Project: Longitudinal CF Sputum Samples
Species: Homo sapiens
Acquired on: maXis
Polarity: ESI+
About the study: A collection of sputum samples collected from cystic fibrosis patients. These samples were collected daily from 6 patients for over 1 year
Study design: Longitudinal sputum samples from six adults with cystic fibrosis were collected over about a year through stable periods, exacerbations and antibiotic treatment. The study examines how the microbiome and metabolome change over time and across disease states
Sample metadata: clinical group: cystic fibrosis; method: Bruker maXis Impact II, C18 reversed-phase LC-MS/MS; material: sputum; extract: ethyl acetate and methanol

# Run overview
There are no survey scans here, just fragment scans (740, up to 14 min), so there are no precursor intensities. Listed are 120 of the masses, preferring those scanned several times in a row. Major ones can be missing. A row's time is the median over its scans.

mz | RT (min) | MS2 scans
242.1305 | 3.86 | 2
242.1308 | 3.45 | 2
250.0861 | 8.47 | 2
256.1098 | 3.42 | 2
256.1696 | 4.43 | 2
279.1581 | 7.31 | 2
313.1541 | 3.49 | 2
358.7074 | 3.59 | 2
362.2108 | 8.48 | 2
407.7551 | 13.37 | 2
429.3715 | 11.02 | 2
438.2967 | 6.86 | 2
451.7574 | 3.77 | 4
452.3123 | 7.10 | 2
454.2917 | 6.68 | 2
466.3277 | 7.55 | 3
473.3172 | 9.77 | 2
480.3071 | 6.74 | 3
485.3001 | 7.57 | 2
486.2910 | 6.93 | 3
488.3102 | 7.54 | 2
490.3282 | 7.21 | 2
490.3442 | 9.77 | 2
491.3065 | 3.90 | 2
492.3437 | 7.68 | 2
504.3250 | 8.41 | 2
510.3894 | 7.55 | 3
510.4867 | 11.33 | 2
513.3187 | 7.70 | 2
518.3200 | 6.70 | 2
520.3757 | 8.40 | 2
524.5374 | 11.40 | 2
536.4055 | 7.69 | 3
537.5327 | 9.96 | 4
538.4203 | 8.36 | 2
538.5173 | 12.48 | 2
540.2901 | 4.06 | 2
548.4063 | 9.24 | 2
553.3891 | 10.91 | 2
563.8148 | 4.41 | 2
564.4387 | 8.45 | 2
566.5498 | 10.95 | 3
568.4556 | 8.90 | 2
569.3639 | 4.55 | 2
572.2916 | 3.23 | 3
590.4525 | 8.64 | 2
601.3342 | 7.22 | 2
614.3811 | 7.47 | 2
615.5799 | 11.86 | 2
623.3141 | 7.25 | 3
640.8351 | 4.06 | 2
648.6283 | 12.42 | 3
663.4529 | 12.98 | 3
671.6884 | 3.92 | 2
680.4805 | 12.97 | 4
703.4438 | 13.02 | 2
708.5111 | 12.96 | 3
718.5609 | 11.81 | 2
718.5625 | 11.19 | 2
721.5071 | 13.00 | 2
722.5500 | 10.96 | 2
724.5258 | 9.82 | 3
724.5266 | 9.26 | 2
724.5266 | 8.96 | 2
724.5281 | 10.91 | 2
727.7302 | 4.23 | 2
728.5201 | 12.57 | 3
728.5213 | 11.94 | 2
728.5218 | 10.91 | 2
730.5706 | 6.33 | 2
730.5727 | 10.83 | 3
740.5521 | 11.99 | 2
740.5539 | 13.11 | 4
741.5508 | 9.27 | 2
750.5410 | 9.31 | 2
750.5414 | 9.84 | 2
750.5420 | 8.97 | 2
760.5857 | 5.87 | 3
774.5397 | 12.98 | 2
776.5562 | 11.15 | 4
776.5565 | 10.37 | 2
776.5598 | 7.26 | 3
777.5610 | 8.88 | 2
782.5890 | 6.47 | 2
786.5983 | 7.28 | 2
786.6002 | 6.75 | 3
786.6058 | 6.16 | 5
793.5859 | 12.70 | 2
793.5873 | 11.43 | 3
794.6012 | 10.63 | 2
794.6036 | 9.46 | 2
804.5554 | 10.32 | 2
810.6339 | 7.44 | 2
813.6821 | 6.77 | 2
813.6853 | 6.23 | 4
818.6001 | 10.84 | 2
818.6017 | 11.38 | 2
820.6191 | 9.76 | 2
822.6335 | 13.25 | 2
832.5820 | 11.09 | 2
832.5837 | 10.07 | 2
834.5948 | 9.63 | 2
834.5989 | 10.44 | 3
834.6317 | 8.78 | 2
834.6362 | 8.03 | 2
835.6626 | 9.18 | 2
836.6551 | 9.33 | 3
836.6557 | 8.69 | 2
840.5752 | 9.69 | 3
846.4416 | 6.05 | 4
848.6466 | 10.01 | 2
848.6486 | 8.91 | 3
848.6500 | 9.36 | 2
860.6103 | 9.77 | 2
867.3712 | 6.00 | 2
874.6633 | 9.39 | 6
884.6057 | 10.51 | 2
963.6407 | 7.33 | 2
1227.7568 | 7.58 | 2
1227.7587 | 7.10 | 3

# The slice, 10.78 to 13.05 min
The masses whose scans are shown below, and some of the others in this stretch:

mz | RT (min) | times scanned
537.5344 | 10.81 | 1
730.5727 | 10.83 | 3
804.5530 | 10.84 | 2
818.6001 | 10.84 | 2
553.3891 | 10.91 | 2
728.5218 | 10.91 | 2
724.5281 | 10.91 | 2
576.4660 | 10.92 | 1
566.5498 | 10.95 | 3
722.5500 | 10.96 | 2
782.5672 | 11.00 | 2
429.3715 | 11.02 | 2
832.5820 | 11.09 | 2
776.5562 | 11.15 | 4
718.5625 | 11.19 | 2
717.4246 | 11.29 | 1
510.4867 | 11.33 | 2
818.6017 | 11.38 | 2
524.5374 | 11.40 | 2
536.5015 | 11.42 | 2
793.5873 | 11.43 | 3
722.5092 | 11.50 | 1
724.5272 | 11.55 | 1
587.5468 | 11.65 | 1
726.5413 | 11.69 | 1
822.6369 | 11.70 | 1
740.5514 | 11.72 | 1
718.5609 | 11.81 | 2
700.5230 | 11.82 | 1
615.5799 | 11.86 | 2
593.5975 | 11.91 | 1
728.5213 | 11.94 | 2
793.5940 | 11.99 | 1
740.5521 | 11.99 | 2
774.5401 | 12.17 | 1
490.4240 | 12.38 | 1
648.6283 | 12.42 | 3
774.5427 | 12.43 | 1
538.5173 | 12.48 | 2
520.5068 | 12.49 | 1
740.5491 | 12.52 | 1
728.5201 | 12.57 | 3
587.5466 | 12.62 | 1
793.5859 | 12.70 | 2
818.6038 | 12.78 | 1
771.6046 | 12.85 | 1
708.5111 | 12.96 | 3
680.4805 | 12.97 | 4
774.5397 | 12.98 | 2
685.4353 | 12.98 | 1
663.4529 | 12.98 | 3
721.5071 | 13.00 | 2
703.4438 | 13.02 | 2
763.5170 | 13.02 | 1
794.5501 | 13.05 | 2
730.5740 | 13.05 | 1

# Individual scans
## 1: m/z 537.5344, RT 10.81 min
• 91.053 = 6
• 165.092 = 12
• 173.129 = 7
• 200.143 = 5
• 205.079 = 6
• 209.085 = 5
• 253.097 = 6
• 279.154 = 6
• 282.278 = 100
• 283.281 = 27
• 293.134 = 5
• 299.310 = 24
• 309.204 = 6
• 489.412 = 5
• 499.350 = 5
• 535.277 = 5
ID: Tentatively N-[2-(hexadecanoylamino)ethyl]hexadecanamide, CCCCCCCCCCCCCCCC(=O)NCCNC(=O)CCCCCCCCCCCCCCC or a related isomer (C34H68N2O2, [M+H]+). Confidence 0.51. Likely class: Fatty Acyls.
Structure candidates for C34H68N2O2 [M+H]+, most likely first:
  N-[2-(hexadecanoylamino)ethyl]hexadecanamide, CCCCCCCCCCCCCCCC(=O)NCCNC(=O)CCCCCCCCCCCCCCC: 0.37
  other: 0.63
Peak formulas, by exact mass:
  299.310 C18H39N2O+
  282.278 C18H36NO+
  173.129 C8H17N2O2+
  165.092 C10H13O2+
  91.053 C7H7+

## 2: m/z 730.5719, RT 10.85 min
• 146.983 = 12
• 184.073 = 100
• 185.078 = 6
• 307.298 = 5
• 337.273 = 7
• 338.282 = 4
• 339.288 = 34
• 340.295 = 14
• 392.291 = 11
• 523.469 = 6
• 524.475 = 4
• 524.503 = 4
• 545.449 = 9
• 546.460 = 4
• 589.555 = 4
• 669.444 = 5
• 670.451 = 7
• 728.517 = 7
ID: The ion is C41H81NO7P+. Confidence 1.00.
Peak formulas, by exact mass:
  589.555 C39H73O3+ (C2H8NO4P lost)
  392.291 C20H43NO4P+
  339.288 C21H39O3+
  337.273 C21H37O3+
  307.298 C21H39O+
  146.983 C4H4O4P+

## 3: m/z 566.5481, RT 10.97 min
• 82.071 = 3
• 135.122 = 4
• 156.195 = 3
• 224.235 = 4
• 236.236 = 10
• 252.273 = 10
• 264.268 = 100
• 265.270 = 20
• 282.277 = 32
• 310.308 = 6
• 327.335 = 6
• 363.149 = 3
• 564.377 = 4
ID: Cer 18:1;O2/18:0, C36H71NO3, [M+H]+; ceramide by its class-specific fragments.
Peak formulas, by exact mass:
  264.268 C18H34N+
  236.236 C16H30N+

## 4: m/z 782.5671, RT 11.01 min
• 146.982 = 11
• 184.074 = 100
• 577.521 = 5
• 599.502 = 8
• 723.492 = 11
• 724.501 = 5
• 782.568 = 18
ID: The ion is C42H82NNaO8P+. Confidence 0.97.
Peak formulas, by exact mass:
  782.568 precursor
  723.492 C39H73NaO8P+ (C3H9N lost)
  146.982 C2H5NaO4P+

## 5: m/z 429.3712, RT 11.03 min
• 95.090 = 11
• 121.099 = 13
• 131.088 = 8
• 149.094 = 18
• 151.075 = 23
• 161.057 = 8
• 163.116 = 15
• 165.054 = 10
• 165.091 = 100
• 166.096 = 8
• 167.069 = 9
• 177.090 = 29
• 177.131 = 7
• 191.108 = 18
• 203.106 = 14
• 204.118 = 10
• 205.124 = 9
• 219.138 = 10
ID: The ion is C29H49O2+. Confidence 0.96.
Peak formulas, by exact mass:
  219.138 C14H19O2+
  205.124 C13H17O2+
  203.106 C13H15O2+
  191.108 C12H15O2+
  177.090 C11H13O2+
  165.091 C10H13O2+
  151.075 C9H11O2+
  131.088 C10H11+

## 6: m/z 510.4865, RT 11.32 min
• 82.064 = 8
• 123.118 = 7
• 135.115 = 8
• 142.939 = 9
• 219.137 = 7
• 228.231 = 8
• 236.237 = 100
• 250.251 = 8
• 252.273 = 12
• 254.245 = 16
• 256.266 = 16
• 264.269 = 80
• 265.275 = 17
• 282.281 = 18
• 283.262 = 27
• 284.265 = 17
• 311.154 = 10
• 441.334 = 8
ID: Level 3: Cer 32:1;O2 | C32H63NO3 | [M+H]+. Sum composition; the individual chains are not resolved.
Peak formulas, by exact mass:
  283.262 C18H35O2+
  282.281 C18H36NO+
  264.269 C18H34N+
  256.266 C16H34NO+
  236.237 C16H30N+
  228.231 C14H30NO+
  123.118 C9H15+
  82.064 C5H8N+

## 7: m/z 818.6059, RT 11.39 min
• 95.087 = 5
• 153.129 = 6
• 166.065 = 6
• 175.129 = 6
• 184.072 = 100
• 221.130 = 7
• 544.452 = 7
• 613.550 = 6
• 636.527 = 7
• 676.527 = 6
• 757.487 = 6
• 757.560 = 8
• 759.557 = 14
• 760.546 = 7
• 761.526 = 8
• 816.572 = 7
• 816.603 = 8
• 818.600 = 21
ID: [M+H]+ of PC O-40:7, C48H84NO7P (rule-based lipid annotation).
Peak formulas, by exact mass:
  818.600 precursor
  757.560 C46H78O6P+ (C2H7NO lost)
  676.527 C37H75NO7P+ (C11H10 lost)
  544.452 C31H63NO4P+
  221.130 C10H22O3P+
  166.065 C12H8N+
  153.129 C10H17O+
  95.087 C7H11+

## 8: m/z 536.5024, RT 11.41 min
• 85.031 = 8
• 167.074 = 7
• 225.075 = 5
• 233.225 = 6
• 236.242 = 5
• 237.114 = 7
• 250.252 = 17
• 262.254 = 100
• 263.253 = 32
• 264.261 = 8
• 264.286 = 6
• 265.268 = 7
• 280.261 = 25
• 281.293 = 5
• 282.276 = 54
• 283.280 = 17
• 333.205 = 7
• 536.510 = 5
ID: C34H66NO3+; most likely C34H65NO3 as [M+H]+. No structure assigned. Confidence 0.94.
Peak formulas, by exact mass:
  536.510 precursor
  280.261 C18H34NO+
  262.254 C18H32N+
  250.252 C17H32N+

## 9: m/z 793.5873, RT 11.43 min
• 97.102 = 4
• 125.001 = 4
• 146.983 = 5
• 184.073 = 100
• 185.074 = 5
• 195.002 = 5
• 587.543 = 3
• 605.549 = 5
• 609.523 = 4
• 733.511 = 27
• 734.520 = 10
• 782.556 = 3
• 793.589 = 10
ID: Tentative composition C45H82N2O7P+. A better scan would help confirm this. Confidence 0.71.
Peak formulas, by exact mass:
  793.589 precursor
  734.520 C42H73NO7P+ (C3H9N lost)
  146.983 C4H4O4P+

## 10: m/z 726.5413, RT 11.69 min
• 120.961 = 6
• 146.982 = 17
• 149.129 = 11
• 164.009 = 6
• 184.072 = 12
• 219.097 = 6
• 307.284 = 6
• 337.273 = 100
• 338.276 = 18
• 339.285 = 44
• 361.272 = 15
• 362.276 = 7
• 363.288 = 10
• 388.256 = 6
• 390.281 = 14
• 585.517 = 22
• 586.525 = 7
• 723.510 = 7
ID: The ion is C41H77NO7P+. Confidence 0.97.
Peak formulas, by exact mass:
  586.525 C38H68NO3+ (C3H9O4P lost)
  363.288 C23H39O3+
  361.272 C23H37O3+
  337.273 C21H37O3+

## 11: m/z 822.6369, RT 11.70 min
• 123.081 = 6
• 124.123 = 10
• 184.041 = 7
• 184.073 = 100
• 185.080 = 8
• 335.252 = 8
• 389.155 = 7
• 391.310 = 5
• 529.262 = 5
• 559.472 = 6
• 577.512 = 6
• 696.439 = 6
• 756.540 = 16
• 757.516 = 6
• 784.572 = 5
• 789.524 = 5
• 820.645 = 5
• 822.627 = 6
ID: [M+H]+ of PC O-40:5, C48H88NO7P (rule-based lipid annotation). Sum composition; the individual chains are not resolved.
Peak formulas, by exact mass:
  559.472 C36H63O4+
  185.080 C9H13O4+
  184.041 C11H6NO2+
  123.081 C8H11O+

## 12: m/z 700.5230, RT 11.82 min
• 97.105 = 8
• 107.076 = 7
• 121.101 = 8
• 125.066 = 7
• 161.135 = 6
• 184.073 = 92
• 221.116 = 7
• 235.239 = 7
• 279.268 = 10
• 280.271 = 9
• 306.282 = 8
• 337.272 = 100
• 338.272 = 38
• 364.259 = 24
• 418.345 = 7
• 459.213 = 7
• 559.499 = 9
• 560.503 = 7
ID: Tentative composition C39H75NO7P+. Confidence 0.81.
Peak formulas, by exact mass:
  418.345 C23H49NO3P+
  364.259 C18H39NO4P+
  337.272 C21H37O3+
  306.282 C20H36NO+
  279.268 C19H35O+
  221.116 C13H17O3+
  121.101 C9H13+

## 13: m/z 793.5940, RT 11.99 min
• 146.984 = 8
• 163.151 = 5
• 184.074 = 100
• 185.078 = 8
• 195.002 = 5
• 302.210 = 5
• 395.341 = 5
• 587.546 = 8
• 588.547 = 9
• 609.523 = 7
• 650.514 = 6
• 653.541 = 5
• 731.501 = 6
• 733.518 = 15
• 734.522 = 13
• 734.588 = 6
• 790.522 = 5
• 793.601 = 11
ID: Tentative composition C46H83NO7P+. What was isolated is the M+1 isotope of that ion. Confidence 0.55.

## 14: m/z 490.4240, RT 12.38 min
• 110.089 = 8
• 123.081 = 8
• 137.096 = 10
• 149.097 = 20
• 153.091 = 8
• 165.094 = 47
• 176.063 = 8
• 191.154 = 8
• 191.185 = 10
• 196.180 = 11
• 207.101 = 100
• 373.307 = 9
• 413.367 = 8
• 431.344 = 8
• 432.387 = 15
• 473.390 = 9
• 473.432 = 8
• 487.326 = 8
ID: C31H56NO3+; most likely C31H52O3 as [M+NH4]+. No structure assigned. Confidence 0.91. Likely class: Prenol lipids.
Structure candidates for C31H52O3 [M+NH4]+, most likely first:
  alpha-TOCHOPHERYL ACETATE, CC(=O)Oc1c(C)c(C)c2c(c1C)CCC(C)(CCCC(C)CCCC(C)CCCC(C)C)O2: 0.35
  CC(=O)Oc1c(C)c(C)c2c(c1C)CCC(C)(CCCCC(C)CCCC(C)CCC(C)C)O2: 0.04
  CCC(C)CCCC(C)CCCC(C)CCC1(C)CCc2c(C)c(OC(C)=O)c(C)c(C)c2O1: 0.03
  other: 0.58
Peak formulas, by exact mass:
  432.387 C28H50NO2+ (C3H6O lost)
  207.101 C12H15O3+
  153.091 C9H13O2+
  149.097 C10H13O+
  137.096 C9H13O+
  123.081 C8H11O+

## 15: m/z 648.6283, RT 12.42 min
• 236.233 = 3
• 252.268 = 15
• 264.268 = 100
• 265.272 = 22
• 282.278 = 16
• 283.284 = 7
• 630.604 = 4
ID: ceramide; Cer 18:1;O2/24:1; C42H81NO3; [M+H]+.
Peak formulas, by exact mass:
  282.278 C18H36NO+
  264.268 C18H34N+
  252.268 C17H34N+

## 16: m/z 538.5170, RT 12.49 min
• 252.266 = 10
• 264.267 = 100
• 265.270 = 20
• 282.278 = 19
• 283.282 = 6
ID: Level 3: Cer 18:1;O2/16:0 | C34H67NO3 | [M+H]+. Double-bond positions are not determined.
Peak formulas, by exact mass:
  282.278 C18H36NO+
  264.267 C18H34N+

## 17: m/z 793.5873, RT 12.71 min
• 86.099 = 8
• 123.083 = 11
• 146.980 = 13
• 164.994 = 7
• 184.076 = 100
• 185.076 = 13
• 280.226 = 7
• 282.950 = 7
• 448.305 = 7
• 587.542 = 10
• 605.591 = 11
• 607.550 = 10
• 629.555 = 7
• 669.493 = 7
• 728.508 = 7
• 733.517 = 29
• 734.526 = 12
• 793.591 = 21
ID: A weak lead: SM 40:5;O4, C45H83N2O8P, [M+H-H2O]+. A better scan would help confirm this. Confidence 0.69.
Peak formulas, by exact mass:
  793.591 precursor
  733.517 C43H74O7P+ (C2H8N2 lost)
  280.226 C17H30NO2+

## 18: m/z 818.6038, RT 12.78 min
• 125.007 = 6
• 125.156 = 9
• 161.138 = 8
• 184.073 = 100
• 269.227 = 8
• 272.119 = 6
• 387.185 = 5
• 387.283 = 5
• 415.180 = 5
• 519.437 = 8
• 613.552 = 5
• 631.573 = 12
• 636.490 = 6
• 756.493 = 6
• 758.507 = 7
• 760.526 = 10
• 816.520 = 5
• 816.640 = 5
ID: Likely the lipid PC O-40:7 (C48H84NO7P, [M+H]+). A better scan would help confirm this. Confidence 0.76.
Peak formulas, by exact mass:
  760.526 C44H75NO7P+ (C4H10 lost)
  631.573 C41H75O4+ (C7H10NO3P lost)
  269.227 C20H29+

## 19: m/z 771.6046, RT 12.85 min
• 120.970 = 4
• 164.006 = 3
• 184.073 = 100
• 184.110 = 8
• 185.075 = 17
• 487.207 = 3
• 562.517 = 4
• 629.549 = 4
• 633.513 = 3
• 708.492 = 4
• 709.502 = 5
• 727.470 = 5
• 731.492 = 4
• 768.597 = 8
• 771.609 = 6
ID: Tentative composition C43H84N2O7P+. Confidence 0.58.
Peak formulas, by exact mass:
  771.609 precursor
  184.110 C6H19NO3P+
  120.970 C2H2O4P+

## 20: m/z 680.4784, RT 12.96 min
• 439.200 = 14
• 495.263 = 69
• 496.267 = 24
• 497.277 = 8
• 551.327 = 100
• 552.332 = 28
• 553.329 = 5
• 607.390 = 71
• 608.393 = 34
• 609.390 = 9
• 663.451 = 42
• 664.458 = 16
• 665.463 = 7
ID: Tentative composition C42H67NO4P+. Confidence 0.75.
Peak formulas, by exact mass:
  663.451 C42H64O4P+ (NH3 lost)
  607.390 C38H56O4P+ (C4H11N lost)
  551.327 C34H48O4P+ (C8H19N lost)
  495.263 C30H40O4P+ (C12H27N lost)
  439.200 C26H32O4P+

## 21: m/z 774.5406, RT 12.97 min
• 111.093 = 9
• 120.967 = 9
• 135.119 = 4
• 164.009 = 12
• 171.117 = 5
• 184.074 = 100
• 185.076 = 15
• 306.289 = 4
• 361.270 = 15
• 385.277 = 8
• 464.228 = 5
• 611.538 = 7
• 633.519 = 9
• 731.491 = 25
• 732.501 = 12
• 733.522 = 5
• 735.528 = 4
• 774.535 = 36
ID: The ion is C45H77NO7P+. Confidence 0.93. Likely class: Glycerophospholipids. A better scan would help confirm this.
Peak formulas, by exact mass:
  735.528 C43H76O7P+ (C2HN lost)
  733.522 C43H74O7P+ (C2H3N lost)
  732.501 C42H71NO7P+ (C3H6 lost)
  171.117 C13H15+
  135.119 C10H15+
  120.967 C2H2O4P+

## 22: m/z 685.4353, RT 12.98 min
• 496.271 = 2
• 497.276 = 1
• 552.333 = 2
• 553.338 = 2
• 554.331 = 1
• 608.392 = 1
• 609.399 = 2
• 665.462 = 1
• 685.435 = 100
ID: Tentative composition C42H63NaO4P+. This ion alone may not settle the call. Confidence 0.84.
Peak formulas, by exact mass:
  685.435 precursor
  553.338 C32H51NaO4P+ (C10H12 lost)
  497.276 C28H43NaO4P+ (C14H20 lost)

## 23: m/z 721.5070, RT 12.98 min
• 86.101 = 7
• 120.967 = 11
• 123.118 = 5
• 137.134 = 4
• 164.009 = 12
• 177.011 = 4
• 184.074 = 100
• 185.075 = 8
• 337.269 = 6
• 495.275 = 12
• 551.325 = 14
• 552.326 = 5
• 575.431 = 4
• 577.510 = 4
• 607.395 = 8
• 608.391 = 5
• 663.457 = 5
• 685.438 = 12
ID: Tentative composition C44H70N2O4P+. This ion alone may not settle the call. Confidence 0.63.
Peak formulas, by exact mass:
  663.457 C42H64O4P+ (C2H6N2 lost)
  608.391 C37H55NO4P+ (C7H15N lost)
  607.395 C38H56O4P+ (C6H14N2 lost)
  577.510 C39H65N2O+ (C5H5O3P lost)
  552.326 C33H47NO4P+ (C11H23N lost)
  551.325 C34H48O4P+ (C10H22N2 lost)
  495.275 C29H40N2O3P+
  137.134 C10H17+
  123.118 C9H15+

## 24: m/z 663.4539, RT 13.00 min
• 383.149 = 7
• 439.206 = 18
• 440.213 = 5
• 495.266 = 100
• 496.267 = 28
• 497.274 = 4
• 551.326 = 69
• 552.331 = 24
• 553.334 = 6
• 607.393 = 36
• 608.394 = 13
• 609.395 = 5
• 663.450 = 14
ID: Tris(2,4-di-tert-butylphenyl)phosphate, C42H63O4P, [M+H]+, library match (level 2). SMILES CC(C)(C)c1ccc(OP(=O)(Oc2ccc(C(C)(C)C)cc2C(C)(C)C)Oc2ccc(C(C)(C)C)cc2C(C)(C)C)c(C(C)(C)C)c1.
Peak formulas, by exact mass:
  663.450 precursor
  607.393 C38H56O4P+ (C4H8 lost)
  551.326 C34H48O4P+ (C8H16 lost)
  495.266 C30H40O4P+ (C12H24 lost)
  439.206 C26H32O4P+

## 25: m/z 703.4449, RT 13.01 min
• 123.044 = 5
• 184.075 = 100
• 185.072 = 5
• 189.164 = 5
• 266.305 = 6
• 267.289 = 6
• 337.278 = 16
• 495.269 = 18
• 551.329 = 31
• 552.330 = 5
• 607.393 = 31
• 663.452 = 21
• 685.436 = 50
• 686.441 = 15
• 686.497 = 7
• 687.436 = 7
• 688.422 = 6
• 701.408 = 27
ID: Formula candidates: C46H59N2O4+, score 0.17. Losses from the precursor: H2O to 685.436.

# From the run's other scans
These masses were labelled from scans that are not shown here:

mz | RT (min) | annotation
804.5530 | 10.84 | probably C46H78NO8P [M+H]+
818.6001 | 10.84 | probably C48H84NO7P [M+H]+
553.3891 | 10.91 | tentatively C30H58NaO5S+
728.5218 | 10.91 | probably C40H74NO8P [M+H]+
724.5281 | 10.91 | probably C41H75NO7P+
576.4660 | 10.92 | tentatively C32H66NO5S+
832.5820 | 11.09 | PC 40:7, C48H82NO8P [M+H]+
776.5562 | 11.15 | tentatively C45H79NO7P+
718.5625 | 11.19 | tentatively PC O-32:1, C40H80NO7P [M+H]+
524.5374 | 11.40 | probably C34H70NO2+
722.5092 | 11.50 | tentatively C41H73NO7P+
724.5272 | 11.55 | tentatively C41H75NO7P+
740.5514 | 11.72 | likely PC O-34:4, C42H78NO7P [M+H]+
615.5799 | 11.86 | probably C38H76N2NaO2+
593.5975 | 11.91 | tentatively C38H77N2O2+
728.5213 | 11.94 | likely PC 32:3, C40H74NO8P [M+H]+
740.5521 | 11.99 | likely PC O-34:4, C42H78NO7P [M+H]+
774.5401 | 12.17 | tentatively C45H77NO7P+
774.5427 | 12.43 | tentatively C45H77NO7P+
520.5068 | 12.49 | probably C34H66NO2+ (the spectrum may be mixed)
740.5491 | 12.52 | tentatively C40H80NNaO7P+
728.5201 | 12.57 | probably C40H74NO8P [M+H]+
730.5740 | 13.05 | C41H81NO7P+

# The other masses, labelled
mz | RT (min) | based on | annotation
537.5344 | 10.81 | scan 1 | tentatively N-[2-(hexadecanoylamino)ethyl]hexadecanamide or an isomer, C34H68N2O2 [M+H]+, usually a lab contaminant
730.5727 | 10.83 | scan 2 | C41H81NO7P+
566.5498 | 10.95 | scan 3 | Cer 18:1;O2/18:0, C36H71NO3 [M+H]+
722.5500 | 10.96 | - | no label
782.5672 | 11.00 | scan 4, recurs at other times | C42H82NNaO8P+ (perhaps background, or a peak's tail)
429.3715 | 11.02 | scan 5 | C29H49O2+
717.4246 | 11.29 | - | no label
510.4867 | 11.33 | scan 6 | Cer 32:1;O2, C32H63NO3 [M+H]+
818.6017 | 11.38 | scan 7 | PC O-40:7, C48H84NO7P [M+H]+
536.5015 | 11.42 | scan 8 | probably C34H65NO3 [M+H]+
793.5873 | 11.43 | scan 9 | tentatively C45H82N2O7P+
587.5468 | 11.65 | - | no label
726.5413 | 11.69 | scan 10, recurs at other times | C41H77NO7P+ (perhaps background, or a peak's tail)
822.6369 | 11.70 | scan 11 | PC O-40:5, C48H88NO7P [M+H]+
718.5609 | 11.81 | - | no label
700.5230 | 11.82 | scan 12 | tentatively C39H75NO7P+
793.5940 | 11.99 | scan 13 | perhaps an isotope peak of C46H83NO7P+
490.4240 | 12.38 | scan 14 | probably C31H52O3 [M+NH4]+
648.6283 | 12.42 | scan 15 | Cer 18:1;O2/24:1, C42H81NO3 [M+H]+
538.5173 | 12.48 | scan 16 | Cer 18:1;O2/16:0, C34H67NO3 [M+H]+
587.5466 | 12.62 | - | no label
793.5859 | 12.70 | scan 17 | tentatively SM 40:5;O4, C45H83N2O8P [M+H-H2O]+
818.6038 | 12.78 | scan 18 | likely PC O-40:7, C48H84NO7P [M+H]+
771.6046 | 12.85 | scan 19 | tentatively C43H84N2O7P+
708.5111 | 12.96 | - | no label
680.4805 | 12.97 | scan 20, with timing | probably [M+NH4]+ of the molecule that gives 663.4529 (putatively Tris(2,4-di-tert-butylphenyl)phosphate), usually a lab contaminant
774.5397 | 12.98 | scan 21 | probably C45H77NO7P+
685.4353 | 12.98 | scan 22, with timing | probably [M+Na]+ of the molecule that gives 663.4529 (putatively Tris(2,4-di-tert-butylphenyl)phosphate), usually a lab contaminant
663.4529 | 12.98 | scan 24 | putatively Tris(2,4-di-tert-butylphenyl)phosphate, C42H63O4P [M+H]+, usually a lab contaminant
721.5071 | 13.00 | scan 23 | tentatively C44H70N2O4P+
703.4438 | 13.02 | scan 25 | no label
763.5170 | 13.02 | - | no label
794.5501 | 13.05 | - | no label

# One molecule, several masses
- At 12.98 min, 3 masses probably come from one molecule, putatively Tris(2,4-di-tert-butylphenyl)phosphate (C42H63O4P), usually a lab contaminant: 663.4529 [M+H]+, 685.4353 [M+Na]+ and 680.4805 [M+NH4]+.